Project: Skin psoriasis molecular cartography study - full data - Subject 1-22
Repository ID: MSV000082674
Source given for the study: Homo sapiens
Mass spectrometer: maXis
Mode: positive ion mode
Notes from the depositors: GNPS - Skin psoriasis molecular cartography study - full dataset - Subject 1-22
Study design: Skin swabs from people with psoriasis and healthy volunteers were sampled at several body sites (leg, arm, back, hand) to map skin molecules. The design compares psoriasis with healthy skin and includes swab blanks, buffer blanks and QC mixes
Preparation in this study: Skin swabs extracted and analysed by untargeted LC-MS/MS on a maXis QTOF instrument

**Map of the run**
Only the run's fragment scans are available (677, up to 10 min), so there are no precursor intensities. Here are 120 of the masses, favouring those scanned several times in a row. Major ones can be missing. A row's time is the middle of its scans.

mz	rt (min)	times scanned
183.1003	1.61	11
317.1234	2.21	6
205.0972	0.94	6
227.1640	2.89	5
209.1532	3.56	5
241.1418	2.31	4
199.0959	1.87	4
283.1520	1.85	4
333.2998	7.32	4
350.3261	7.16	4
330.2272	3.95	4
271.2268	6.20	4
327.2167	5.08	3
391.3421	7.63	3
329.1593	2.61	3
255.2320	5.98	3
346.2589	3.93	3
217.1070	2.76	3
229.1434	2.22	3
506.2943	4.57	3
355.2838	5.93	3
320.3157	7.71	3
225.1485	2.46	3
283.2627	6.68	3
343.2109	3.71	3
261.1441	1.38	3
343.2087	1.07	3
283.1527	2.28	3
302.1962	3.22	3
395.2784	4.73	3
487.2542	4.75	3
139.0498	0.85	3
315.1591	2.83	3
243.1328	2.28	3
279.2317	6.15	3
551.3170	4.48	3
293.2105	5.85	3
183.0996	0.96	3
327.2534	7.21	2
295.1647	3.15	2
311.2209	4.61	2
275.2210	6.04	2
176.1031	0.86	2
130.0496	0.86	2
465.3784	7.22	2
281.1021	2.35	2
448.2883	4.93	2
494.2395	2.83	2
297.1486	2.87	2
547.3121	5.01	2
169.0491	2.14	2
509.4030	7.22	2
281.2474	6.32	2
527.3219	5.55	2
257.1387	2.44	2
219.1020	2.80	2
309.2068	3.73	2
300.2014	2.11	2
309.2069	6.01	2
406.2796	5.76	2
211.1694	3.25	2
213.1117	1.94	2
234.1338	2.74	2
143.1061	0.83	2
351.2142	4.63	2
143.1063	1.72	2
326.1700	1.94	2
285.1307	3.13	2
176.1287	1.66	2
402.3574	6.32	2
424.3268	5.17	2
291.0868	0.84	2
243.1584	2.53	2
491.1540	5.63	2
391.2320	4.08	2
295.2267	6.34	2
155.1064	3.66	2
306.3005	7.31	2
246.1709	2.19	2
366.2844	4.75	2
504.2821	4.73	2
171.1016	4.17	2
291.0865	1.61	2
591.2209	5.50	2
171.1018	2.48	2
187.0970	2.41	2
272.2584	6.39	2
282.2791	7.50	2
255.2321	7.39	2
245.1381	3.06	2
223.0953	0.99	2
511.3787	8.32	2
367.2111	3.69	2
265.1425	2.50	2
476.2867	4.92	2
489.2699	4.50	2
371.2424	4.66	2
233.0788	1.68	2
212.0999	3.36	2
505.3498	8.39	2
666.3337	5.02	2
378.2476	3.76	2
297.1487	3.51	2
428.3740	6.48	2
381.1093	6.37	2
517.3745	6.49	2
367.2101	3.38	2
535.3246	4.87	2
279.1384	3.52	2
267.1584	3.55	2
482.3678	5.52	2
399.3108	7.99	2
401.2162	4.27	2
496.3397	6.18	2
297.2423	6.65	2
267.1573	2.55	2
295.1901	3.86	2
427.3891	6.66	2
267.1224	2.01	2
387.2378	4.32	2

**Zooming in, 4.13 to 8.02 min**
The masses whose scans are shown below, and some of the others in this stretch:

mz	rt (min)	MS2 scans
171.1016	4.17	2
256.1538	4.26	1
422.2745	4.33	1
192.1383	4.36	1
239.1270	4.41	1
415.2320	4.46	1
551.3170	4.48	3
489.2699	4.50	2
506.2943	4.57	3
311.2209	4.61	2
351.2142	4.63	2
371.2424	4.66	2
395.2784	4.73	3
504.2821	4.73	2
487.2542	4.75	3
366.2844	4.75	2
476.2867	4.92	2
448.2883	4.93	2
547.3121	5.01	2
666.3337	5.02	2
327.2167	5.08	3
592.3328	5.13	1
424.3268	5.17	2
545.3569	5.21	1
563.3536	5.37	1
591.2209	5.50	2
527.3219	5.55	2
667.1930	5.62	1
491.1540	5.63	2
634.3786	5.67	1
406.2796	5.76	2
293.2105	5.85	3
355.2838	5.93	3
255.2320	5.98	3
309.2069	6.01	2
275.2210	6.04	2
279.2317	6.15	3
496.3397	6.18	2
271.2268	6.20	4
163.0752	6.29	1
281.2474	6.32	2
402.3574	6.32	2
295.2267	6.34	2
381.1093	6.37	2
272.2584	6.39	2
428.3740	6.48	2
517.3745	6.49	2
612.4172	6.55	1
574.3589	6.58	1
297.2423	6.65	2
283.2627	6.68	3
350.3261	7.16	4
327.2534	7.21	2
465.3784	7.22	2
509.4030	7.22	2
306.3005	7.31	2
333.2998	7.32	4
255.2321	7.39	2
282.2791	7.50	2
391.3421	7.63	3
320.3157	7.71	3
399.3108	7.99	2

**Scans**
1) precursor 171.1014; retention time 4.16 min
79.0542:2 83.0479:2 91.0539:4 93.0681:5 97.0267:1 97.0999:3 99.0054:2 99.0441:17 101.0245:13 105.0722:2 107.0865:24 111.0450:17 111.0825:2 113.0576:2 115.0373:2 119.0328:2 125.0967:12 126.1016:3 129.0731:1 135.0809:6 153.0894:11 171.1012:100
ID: Ion C9H15O3+, likely [M+H]+ of C9H14O3; structure open. Confidence 0.93.
Fragment ions:
171.1012 precursor
135.0809 C9H11O+ (2 H2O lost)
125.0967 C8H13O+ (CH2O2 lost)
111.0450 C6H7O2+ (C3H8O lost)
107.0865 C8H11+ (CH2O2 + H2O lost)
99.0441 C5H7O2+ (C4H8O lost)
97.0999 C7H13+ (C2H2O3 lost)
91.0539 C7H7+
83.0479 C5H7O+ (C4H8O2 lost)
79.0542 C6H7+ (C3H8O3 lost)

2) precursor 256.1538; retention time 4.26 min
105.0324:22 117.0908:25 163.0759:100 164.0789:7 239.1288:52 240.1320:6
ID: Ion formula C13H22NO4+; adduct and structure open. Confidence 1.00. Class: Benzene and substituted derivatives.
Fragment ions:
239.1288 C13H19O4+ (NH3 lost)
163.0759 C10H11O2+
117.0908 C6H13O2+
105.0324 C7H5O+

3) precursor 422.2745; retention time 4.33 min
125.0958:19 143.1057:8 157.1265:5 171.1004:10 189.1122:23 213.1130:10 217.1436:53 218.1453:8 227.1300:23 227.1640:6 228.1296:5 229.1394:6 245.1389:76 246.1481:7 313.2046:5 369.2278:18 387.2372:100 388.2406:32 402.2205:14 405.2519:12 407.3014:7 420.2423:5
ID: Ion formula C20H40NO8+; adduct and structure open. Confidence 1.00. Class: Fatty Acyls.
Fragment ions:
387.2372 C20H35O7+ (H2O + NH3 lost)
369.2278 C20H33O6+ (2 H2O + NH3 lost)
245.1389 C12H21O5+
227.1640 C13H23O3+
227.1300 C15H17NO+•
217.1436 C11H21O4+
213.1130 C11H17O4+
189.1122 C9H17O4+
171.1004 C9H15O3+
143.1057 C8H15O2+
125.0958 C8H13O+

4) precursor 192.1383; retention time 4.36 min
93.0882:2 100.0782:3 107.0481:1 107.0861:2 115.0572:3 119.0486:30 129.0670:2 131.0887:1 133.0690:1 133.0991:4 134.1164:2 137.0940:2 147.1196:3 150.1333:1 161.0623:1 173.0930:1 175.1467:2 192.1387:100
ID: Ion formula C12H18NO+; adduct and structure open. Confidence 0.99. Class: Benzene and substituted derivatives.
Fragment ions:
192.1387 precursor
119.0486 C8H7O+ (C4H11N lost)
107.0861 C8H11+ (C4H7NO lost)
107.0481 C7H7O+ (C5H11N lost)

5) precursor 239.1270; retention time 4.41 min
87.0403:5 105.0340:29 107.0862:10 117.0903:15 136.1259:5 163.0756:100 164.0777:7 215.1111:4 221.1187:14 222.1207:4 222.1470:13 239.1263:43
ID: Ion C13H19O4+, likely [M+H]+ of C13H18O4; structure open. Confidence 0.97.
Ranked candidates for C13H18O4 [M+H]+:
1-(2-hydroxypropoxy)propan-2-yl benzoate, CC(O)COCC(C)OC(=O)c1ccccc1, p=38%
1-(1-hydroxypropan-2-yloxy)propan-2-yl benzoate, CC(CO)OCC(C)OC(=O)c1ccccc1, p=8%
none of these, p=54%
Fragment ions:
239.1263 precursor
221.1187 C13H17O3+ (H2O lost)
163.0756 C10H11O2+ (C3H8O2 lost)
117.0903 C6H13O2+
107.0862 C8H11+
105.0340 C7H5O+

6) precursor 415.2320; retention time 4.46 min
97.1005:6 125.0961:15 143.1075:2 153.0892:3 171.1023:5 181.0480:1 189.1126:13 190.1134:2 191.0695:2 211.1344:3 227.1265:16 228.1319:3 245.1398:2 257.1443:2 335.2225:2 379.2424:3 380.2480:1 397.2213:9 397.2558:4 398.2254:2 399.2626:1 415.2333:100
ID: Ion formula C21H35O8+; adduct and structure open. Possibly formed in the source. Confidence 0.91.
Fragment ions:
415.2333 precursor
397.2213 C21H33O7+ (H2O lost)
335.2225 C20H31O4+ (CH4O4 lost)
245.1398 C12H21O5+
227.1265 C12H19O4+
191.0695 C11H11O3+
189.1126 C9H17O4+
181.0480 C9H9O4+
171.1023 C9H15O3+
143.1075 C8H15O2+
125.0961 C8H13O+
97.1005 C7H13+

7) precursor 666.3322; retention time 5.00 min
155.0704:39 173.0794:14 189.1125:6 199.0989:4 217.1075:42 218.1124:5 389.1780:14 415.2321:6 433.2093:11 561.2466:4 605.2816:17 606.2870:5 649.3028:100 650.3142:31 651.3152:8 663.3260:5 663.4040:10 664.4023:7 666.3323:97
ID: Ion C30H52NO15+, likely [M+NH4]+ of C30H48O15; structure open. Confidence 0.91. Class: Carboxylic acids and derivatives.
Ranked candidates for C30H48O15 [M+NH4]+:
O=C1CCCCC(=O)OCCOCCOC(=O)CCCCC(=O)OCCOCCOC(=O)CCCCC(=O)OCCOCCO1 (in silico), p=21%
none of these, p=79%
Fragment ions:
666.3323 precursor
650.3142 C30H50O15+•
649.3028 C30H49O15+ (NH3 lost)
605.2816 C28H45O14+ (C2H7NO lost)
433.2093 C20H33O10+
415.2321 C21H35O8+
389.1780 C18H29O9+
217.1075 C10H17O5+
189.1125 C9H17O4+
173.0794 C8H13O4+
155.0704 C8H11O3+

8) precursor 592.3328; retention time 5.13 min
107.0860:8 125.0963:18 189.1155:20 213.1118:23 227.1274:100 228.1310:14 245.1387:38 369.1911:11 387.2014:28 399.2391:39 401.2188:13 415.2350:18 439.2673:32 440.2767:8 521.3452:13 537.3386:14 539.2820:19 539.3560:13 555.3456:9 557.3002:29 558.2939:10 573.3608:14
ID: Ion formula C28H50NO12+; adduct and structure open. Confidence 0.98.
Fragment ions:
558.2939 C27H44NO11+
539.2820 C28H43O10+ (2 H2O + NH3 lost)
439.2673 C24H39O7+
415.2350 C21H35O8+
401.2188 C20H33O8+
399.2391 C21H35O7+
387.2014 C19H31O8+
369.1911 C19H29O7+
245.1387 C12H21O5+
227.1274 C12H19O4+
213.1118 C11H17O4+
189.1155 C12H15NO+•
125.0963 C8H13O+
107.0860 C8H11+

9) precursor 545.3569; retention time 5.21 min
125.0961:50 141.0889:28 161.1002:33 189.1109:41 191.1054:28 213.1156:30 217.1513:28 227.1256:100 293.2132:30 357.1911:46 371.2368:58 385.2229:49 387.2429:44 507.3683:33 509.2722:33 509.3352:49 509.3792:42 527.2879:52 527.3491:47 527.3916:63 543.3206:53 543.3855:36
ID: Precursor loses H2O to 527.3491, HCl to 509.3792, 2 H2O to 509.3352. No confident formula. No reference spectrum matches.

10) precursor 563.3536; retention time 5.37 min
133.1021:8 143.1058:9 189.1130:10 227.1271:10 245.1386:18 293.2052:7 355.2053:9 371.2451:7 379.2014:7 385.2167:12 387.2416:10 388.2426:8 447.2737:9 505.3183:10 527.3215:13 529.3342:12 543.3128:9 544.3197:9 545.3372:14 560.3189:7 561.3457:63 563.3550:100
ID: Low-mass fragments fit 133.1021 C10H13+. No confident formula. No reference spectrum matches.

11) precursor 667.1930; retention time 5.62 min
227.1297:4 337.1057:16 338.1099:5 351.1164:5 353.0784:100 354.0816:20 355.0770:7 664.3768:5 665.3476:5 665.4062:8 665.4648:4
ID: Formula candidates: C24H35N4O18+ 0.09. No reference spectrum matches.

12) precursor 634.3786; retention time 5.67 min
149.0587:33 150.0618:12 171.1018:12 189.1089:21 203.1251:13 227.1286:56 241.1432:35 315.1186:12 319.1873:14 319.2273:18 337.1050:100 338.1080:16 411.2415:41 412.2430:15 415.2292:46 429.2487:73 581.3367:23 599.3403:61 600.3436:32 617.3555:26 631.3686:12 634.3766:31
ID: Ion formula C31H56NO12+; adduct and structure open. Confidence 0.91.
Fragment ions:
634.3766 precursor
617.3555 C31H53O12+ (NH3 lost)
599.3403 C31H51O11+ (H2O + NH3 lost)
429.2487 C22H37O8+
415.2292 C21H35O8+
337.1050 C20H17O5+
319.2273 C20H31O3+
315.1186 C25H15+
241.1432 C13H21O4+
227.1286 C12H19O4+
171.1018 C9H15O3+
149.0587 C9H9O2+

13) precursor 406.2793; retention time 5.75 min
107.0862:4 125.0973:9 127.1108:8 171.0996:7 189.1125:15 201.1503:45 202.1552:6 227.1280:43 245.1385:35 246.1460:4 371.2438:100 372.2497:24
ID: Ion formula C20H40NO7+; adduct and structure open. Confidence 0.99.
Fragment ions:
371.2438 C20H35O6+ (H2O + NH3 lost)
245.1385 C12H21O5+
201.1503 C14H19N+•
189.1125 C9H17O4+
127.1108 C8H15O+
107.0862 C8H11+

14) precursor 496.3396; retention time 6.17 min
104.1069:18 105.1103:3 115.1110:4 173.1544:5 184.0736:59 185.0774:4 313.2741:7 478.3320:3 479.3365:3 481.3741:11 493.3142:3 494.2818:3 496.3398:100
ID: Lipid: LPC 16:0 (C24H50NO7P, [M+H]+).
Fragment ions:
496.3398 precursor
478.3320 C24H49NO6P+ (H2O lost)
313.2741 C19H37O3+
184.0736 C5H15NO4P+
173.1544 C10H21O2+
115.1110 C7H15O+
104.1069 C5H14NO+

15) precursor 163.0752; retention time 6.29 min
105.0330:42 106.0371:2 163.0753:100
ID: Ion formula C10H11O2+; adduct and structure open. Confidence 1.00.
Ranked candidates:
Allyl benzoate, C=CCOC(=O)c1ccccc1 as [M+H]+, p=25%
Benzoylacetone, CC(=O)CC(=O)c1ccccc1 as [M+H]+, p=11%
3-hydroxypropyl benzoate, O=C(OCCCO)c1ccccc1 as [M+H-H2O]+, p=6%
none of these, p=58%
Fragment ions:
163.0753 precursor
105.0330 C7H5O+ (C3H6O lost)

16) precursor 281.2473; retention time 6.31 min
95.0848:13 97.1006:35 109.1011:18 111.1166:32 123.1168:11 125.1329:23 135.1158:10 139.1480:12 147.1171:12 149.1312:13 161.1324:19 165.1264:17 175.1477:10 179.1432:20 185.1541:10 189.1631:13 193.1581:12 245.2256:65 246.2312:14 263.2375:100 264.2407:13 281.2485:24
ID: Ion formula C18H33O2+; adduct and structure open. Confidence 1.00. Class: Fatty Acyls.
Fragment ions:
281.2485 precursor
263.2375 C18H31O+ (H2O lost)
245.2256 C18H29+ (2 H2O lost)
193.1581 C13H21O+ (C5H12O lost)
185.1541 C11H21O2+ (C7H12 lost)
179.1432 C12H19O+
165.1264 C11H17O+
149.1312 C11H17+
147.1171 C11H15+
139.1480 C10H19+
135.1158 C10H15+
125.1329 C9H17+
123.1168 C9H15+
111.1166 C8H15+
109.1011 C8H13+
97.1006 C7H13+
95.0848 C7H11+

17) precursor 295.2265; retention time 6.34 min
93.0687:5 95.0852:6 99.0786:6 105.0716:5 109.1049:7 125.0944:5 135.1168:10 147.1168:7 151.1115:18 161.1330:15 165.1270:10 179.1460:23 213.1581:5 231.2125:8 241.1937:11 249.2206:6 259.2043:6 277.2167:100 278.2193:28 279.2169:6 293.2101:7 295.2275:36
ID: Ion formula C18H31O3+; adduct and structure open. Confidence 1.00.
Fragment ions:
295.2275 precursor
277.2167 C18H29O2+ (H2O lost)
259.2043 C18H27O+ (2 H2O lost)
249.2206 C17H29O+ (CH2O2 lost)
241.1937 C18H25+ (3 H2O lost)
165.1270 C11H17O+
161.1330 C12H17+
151.1115 C10H15O+
147.1168 C11H15+
135.1168 C10H15+
95.0852 C7H11+
93.0687 C7H9+

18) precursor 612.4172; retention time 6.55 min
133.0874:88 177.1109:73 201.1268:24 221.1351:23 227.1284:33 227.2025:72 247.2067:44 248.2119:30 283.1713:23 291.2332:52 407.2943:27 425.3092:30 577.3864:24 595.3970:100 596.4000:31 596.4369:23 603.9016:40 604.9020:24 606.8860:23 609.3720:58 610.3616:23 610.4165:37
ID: No confident formula. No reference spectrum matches.

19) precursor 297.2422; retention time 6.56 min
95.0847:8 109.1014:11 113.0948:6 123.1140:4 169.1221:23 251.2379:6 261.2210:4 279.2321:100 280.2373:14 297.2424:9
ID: Ion formula C18H33O3+; adduct and structure open. Confidence 1.00.
Fragment ions:
297.2424 precursor
279.2321 C18H31O2+ (H2O lost)
261.2210 C18H29O+ (2 H2O lost)
251.2379 C17H31O+ (CH2O2 lost)
169.1221 C10H17O2+
113.0948 C7H13O+
109.1014 C8H13+
95.0847 C7H11+

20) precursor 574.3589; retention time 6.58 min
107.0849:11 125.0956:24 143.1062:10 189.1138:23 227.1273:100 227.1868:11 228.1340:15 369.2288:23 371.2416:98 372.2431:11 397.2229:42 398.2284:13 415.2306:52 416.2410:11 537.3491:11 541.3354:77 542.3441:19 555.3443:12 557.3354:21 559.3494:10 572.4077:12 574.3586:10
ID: Precursor loses NH3 to 557.3354. Formula candidates: C29H52NO10+ 0.58. Under C29H52NO10+: fragments: 557.3354 C29H49O10+, 415.2306 C21H35O8+, 397.2229 C21H33O7+, 371.2416 C20H35O6+, 369.2288 C20H33O6+, 227.1273 C12H19O4+, 143.1062 C8H15O2+, 125.0956 C8H13O+, 107.0849 C8H11+. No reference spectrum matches.

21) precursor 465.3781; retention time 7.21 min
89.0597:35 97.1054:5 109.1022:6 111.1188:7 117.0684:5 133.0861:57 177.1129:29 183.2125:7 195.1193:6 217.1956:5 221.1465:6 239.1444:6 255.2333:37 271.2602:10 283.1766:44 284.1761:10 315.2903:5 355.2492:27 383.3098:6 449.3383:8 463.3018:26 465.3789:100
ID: Ion C25H53O7+, likely [M+H]+ of C25H52O7; structure open. Confidence 0.93. Class: Organooxygen compounds.
Ranked candidates for C25H52O7 [M+H]+:
CCCCCCCCCCCCCOCCOCCOCCOCCOCCOCCO, p=26%
CC(C)CCCCCCCCCCOCCOCCOCCOCCOCCOCCO, p=4%
none of these, p=70%
Fragment ions:
465.3789 precursor
315.2903 C19H39O3+
283.1766 C12H27O7+
255.2333 C16H31O2+
217.1956 C16H25+
109.1022 C8H13+

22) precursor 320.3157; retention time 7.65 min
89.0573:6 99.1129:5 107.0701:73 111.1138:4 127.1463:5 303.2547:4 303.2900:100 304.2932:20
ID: Tentatively 2-(2-tetradecoxyethoxy)ethanol, CCCCCCCCCCCCCCOCCOCCO or a related isomer (C18H38O3, [M+NH4]+). A better scan would help confirm this. Confidence 0.56.
Fragment ions:
303.2900 C18H39O3+ (NH3 lost)
107.0701 C4H11O3+

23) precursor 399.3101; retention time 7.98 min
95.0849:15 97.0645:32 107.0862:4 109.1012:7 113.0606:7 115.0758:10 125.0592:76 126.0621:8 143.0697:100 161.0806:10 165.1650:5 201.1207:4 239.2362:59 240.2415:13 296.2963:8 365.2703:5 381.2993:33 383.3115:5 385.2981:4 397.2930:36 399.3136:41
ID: Ion C23H43O5+, likely [M+H]+ of C23H42O5; structure open. Confidence 0.83.
Fragment ions:
399.3136 precursor
381.2993 C23H41O4+ (H2O lost)
365.2703 C22H37O4+
239.2362 C16H31O+
161.0806 C7H13O4+
143.0697 C7H11O3+
125.0592 C7H9O2+
115.0758 C6H11O2+
113.0606 C6H9O2+
109.1012 C8H13+
107.0862 C8H11+
97.0645 C6H9O+
95.0849 C7H11+

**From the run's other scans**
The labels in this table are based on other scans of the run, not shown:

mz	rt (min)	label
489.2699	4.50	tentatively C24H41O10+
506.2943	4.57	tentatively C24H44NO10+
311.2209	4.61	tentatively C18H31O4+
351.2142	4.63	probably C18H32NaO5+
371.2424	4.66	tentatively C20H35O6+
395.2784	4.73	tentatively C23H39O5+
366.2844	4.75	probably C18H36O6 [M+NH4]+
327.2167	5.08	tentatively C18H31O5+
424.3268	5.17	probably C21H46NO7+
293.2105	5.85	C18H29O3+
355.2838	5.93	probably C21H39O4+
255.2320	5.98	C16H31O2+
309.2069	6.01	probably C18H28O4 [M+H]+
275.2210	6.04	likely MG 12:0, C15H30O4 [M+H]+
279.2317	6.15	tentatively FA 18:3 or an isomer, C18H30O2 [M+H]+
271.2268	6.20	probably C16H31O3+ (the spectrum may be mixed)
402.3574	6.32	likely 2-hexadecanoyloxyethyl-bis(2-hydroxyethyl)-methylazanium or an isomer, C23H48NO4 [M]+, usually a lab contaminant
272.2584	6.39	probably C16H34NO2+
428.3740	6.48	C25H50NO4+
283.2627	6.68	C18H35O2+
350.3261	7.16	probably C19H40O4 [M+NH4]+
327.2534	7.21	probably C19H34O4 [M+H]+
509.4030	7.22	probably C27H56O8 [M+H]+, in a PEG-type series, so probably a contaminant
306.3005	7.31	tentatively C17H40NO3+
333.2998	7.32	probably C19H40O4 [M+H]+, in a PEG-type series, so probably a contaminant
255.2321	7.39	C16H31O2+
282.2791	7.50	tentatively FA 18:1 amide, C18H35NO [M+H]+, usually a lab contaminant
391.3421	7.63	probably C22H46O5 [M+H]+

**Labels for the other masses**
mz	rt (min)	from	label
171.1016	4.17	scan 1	probably C9H14O3 [M+H]+
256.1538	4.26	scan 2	C13H22NO4+
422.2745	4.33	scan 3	C20H40NO8+
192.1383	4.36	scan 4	C12H18NO+
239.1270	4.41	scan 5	probably C13H18O4 [M+H]+
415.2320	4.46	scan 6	probably C21H35O8+
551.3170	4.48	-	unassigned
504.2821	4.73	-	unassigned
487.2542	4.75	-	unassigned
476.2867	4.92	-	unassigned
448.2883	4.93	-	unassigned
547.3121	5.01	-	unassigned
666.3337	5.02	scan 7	probably C30H48O15 [M+NH4]+
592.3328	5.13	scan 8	C28H50NO12+
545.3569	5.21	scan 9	unassigned
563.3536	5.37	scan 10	unassigned
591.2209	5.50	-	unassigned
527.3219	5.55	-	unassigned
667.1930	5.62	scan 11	unassigned
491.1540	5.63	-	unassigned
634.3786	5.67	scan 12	C31H56NO12+
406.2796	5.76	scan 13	C20H40NO7+
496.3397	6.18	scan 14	LPC 16:0, C24H50NO7P [M+H]+
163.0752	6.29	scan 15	C10H11O2+
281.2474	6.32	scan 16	C18H33O2+
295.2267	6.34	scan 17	C18H31O3+
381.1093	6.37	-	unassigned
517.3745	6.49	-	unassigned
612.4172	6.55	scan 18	unassigned
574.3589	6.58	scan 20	unassigned
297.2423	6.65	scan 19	C18H33O3+
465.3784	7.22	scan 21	probably C25H52O7 [M+H]+, in a PEG-type series, so probably a contaminant
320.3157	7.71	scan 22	tentatively 2-(2-tetradecoxyethoxy)ethanol or an isomer, C18H38O3 [M+NH4]+, usually a lab contaminant
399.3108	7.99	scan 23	probably C23H42O5 [M+H]+